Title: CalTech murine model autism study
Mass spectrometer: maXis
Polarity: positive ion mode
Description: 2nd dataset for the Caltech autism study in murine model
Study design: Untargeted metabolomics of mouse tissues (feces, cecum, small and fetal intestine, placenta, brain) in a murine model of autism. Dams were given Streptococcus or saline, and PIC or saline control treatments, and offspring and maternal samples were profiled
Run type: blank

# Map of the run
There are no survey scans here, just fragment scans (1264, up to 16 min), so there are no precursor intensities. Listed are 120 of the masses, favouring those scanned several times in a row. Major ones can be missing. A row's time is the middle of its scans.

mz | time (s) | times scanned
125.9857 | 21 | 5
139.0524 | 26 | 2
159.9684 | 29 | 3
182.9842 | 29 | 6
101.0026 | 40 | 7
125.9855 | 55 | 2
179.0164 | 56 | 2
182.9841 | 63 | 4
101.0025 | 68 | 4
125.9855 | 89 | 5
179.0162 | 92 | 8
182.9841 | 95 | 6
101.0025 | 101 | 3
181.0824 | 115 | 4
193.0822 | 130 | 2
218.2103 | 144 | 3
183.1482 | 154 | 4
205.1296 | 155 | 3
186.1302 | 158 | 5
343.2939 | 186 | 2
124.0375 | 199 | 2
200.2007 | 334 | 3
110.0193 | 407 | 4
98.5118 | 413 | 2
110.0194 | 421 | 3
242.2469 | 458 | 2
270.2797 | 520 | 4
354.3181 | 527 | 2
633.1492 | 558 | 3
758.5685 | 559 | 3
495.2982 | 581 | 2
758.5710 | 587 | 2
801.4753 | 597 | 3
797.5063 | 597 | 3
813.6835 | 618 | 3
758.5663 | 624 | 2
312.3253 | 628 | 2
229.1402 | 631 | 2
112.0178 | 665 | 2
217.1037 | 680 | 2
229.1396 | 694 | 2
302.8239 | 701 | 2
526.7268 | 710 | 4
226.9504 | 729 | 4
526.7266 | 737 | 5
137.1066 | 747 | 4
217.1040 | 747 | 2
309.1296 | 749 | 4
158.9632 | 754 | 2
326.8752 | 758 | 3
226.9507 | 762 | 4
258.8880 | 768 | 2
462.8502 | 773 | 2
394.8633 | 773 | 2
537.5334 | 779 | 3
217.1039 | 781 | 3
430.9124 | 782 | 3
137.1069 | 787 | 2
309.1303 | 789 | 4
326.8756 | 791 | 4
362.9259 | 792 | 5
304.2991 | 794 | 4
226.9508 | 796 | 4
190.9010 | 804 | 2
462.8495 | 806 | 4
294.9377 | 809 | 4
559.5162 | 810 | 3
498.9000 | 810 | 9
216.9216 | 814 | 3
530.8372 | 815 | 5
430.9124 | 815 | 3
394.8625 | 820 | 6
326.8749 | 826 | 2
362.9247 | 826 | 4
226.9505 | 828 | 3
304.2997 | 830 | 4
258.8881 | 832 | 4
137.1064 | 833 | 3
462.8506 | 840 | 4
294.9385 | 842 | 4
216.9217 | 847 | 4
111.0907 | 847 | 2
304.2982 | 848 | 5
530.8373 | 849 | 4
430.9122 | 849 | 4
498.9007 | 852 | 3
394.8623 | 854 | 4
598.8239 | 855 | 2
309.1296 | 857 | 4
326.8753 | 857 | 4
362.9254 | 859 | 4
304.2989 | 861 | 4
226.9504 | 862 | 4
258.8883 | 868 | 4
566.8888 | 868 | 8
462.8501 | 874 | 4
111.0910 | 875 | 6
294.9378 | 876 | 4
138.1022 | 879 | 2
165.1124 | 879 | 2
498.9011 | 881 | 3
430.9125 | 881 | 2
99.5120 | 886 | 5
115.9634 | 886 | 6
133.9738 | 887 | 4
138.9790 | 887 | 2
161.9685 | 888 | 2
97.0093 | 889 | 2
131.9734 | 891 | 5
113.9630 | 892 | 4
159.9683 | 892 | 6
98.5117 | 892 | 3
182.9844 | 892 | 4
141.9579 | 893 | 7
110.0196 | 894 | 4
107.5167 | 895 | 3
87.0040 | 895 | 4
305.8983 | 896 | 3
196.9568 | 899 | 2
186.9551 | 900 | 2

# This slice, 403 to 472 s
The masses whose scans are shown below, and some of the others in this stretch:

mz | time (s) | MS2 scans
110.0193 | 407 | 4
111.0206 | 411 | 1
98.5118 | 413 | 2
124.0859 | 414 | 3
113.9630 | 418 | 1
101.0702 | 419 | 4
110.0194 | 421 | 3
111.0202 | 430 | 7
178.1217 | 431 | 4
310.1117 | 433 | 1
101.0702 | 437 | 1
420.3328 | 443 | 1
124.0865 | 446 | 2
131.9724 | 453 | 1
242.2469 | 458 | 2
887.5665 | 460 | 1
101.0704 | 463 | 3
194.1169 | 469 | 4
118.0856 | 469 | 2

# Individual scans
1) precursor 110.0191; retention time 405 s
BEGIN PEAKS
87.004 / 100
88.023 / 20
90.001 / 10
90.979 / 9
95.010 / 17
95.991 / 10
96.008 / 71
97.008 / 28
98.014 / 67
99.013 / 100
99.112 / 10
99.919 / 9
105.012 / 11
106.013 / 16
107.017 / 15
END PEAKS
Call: Likely inorganic or metal-containing ion. This scan alone may not settle the call. Estimated probability 0.80.

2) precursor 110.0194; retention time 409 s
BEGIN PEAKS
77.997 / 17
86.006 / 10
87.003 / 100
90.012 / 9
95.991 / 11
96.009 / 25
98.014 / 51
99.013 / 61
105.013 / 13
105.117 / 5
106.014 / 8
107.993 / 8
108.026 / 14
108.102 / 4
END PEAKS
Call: Likely inorganic or metal-containing ion. Estimated probability 0.81.

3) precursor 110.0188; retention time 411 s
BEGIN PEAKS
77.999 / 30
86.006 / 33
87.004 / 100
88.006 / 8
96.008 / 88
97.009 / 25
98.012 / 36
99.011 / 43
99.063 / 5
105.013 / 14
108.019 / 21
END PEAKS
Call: Likely inorganic or metal-containing ion. Estimated probability 0.81.

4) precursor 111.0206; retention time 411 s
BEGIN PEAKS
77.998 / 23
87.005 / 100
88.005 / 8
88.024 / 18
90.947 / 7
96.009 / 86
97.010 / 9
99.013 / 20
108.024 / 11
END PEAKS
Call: Tentative composition C2H8O3P+. This scan alone may not settle the call. Much of the strong signal is not assigned to this ion.

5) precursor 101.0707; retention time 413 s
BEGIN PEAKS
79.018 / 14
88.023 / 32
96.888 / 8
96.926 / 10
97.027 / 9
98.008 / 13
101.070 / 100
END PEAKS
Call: Tentative composition C4H9N2O+.

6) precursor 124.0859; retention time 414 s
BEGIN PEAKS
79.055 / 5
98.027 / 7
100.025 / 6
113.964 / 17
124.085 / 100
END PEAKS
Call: Ion formula C6H10N3+; adduct and structure open. This scan alone may not settle the call.

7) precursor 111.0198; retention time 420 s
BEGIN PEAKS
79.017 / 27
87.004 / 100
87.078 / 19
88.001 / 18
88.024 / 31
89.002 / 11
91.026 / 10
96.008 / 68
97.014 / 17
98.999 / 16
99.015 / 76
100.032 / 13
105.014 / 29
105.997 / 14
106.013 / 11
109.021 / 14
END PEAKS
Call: Tentative composition C2H8O3P+. This scan alone may not settle the call. Much of the strong signal is not assigned to this ion.

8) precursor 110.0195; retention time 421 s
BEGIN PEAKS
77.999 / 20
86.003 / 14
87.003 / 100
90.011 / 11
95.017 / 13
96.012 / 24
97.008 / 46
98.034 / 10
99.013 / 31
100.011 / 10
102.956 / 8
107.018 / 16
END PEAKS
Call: Likely inorganic or metal-containing ion. Estimated probability 0.81.

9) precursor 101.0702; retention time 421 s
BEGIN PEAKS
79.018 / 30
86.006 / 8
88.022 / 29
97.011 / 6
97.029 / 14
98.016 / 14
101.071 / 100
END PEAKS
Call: Likely formula C4H8N2O ([M+H]+, ion C4H9N2O+).

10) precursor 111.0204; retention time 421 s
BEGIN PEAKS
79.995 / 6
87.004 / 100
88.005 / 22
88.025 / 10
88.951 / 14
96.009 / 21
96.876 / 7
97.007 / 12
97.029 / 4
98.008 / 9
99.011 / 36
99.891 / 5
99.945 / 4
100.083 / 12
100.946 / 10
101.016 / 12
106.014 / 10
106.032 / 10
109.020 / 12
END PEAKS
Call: Tentative composition C2H8O3P+. This scan alone may not settle the call. Much of the strong signal is not assigned to this ion.

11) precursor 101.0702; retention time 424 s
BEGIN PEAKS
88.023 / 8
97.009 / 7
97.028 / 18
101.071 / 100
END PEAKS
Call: Likely formula C4H8N2O ([M+H]+, ion C4H9N2O+).

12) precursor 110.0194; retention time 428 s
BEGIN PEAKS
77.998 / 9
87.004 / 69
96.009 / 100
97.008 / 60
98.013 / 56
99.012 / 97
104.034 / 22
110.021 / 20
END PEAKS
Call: Likely inorganic or metal-containing ion. This scan alone may not settle the call. Estimated probability 0.79.

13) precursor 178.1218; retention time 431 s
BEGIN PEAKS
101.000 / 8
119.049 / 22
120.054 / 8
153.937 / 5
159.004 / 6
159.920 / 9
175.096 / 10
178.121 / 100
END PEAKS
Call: Tentative composition C11H16NO+. This scan alone may not settle the call.

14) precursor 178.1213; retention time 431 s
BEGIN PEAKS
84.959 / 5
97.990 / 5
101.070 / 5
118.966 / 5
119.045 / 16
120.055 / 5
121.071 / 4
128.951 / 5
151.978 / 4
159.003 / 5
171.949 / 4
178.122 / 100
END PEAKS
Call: Ion formula C11H16NO+; adduct and structure open. This scan alone may not settle the call.

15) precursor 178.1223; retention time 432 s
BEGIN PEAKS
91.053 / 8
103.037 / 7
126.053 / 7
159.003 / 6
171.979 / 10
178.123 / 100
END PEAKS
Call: Tentative composition C11H16NO+.

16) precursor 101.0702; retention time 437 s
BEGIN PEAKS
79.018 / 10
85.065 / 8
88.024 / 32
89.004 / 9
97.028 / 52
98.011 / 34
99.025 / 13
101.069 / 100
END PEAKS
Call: Tentative composition C4H9N2O+. This scan alone may not settle the call. Much of the strong signal is not assigned to this ion.

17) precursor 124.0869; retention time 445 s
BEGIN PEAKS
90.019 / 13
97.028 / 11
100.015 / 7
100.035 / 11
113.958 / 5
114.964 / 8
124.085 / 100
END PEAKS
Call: Tentative composition C6H10N3+.

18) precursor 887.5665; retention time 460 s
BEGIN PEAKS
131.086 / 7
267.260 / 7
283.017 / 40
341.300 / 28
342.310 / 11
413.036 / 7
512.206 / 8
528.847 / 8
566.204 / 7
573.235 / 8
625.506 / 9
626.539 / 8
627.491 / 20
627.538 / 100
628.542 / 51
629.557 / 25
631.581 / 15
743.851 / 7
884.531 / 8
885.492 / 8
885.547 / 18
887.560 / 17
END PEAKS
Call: Likely the lipid PI 38:4 (C47H83O13P, [M+H]+). Estimated probability 0.74.
Peak formulas, by exact mass: 887.560 C47H84O13P+ (precursor); 629.557 C38H78O4P+; 627.538 C41H71O4+; 283.017 C15H8O4P+; 131.086 C10H11+

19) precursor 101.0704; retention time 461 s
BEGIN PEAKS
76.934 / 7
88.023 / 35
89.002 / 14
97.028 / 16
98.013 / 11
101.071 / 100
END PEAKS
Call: Tentative composition C4H9N2O+. This scan alone may not settle the call.

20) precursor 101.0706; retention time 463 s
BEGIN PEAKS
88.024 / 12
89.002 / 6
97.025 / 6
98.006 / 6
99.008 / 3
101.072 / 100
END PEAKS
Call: Likely formula C4H8N2O ([M+H]+, ion C4H9N2O+).

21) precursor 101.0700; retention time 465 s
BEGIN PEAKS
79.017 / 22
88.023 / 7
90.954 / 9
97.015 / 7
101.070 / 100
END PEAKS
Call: Tentative composition C4H9N2O+. This scan alone may not settle the call.

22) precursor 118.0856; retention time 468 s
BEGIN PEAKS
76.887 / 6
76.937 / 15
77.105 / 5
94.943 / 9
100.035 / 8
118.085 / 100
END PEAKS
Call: Tentative composition C5H12NO2+. This scan alone may not settle the call.

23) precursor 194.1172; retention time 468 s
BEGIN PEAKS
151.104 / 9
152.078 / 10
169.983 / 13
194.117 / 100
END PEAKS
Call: Tentative composition C11H16NO2+.

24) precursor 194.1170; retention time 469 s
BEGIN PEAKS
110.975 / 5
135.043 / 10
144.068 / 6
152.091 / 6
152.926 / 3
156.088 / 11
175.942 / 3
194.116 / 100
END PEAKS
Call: Tentative composition C11H16NO2+. This scan alone may not settle the call.

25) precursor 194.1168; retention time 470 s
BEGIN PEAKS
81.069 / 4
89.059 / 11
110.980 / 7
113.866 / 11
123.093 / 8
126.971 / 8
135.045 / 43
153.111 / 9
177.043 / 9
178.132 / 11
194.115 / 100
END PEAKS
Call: No annotation.

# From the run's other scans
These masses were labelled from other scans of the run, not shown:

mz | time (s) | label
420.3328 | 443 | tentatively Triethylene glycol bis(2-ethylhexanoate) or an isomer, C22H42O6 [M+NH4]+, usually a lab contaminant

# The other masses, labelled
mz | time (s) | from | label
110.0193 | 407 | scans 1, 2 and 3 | probably an inorganic or metal-containing ion
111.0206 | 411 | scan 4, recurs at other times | tentatively C2H8O3P+ (the spectrum may be mixed) (perhaps background, or a peak's tail)
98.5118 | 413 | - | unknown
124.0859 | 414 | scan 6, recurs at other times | probably C6H10N3+ (perhaps background, or a peak's tail)
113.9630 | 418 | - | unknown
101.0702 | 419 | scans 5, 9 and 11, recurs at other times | probably C4H8N2O [M+H]+ (perhaps background, or a peak's tail)
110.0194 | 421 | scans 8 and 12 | probably an inorganic or metal-containing ion
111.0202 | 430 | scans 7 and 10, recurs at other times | tentatively C2H8O3P+ (the spectrum may be mixed) (perhaps background, or a peak's tail)
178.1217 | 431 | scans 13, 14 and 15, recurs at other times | tentatively C11H16NO+ (perhaps background, or a peak's tail)
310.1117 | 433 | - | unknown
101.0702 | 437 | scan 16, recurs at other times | tentatively C4H9N2O+ (the spectrum may be mixed) (perhaps background, or a peak's tail)
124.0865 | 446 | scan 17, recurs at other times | tentatively C6H10N3+ (perhaps background, or a peak's tail)
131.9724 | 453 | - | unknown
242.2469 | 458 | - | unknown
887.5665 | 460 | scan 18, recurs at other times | likely PI 38:4, C47H83O13P [M+H]+ (perhaps background, or a peak's tail)
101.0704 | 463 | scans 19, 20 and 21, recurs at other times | probably C4H8N2O [M+H]+ (perhaps background, or a peak's tail)
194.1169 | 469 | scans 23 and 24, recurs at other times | tentatively C11H16NO2+ (perhaps background, or a peak's tail)
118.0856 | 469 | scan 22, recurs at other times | tentatively C5H12NO2+ (perhaps background, or a peak's tail)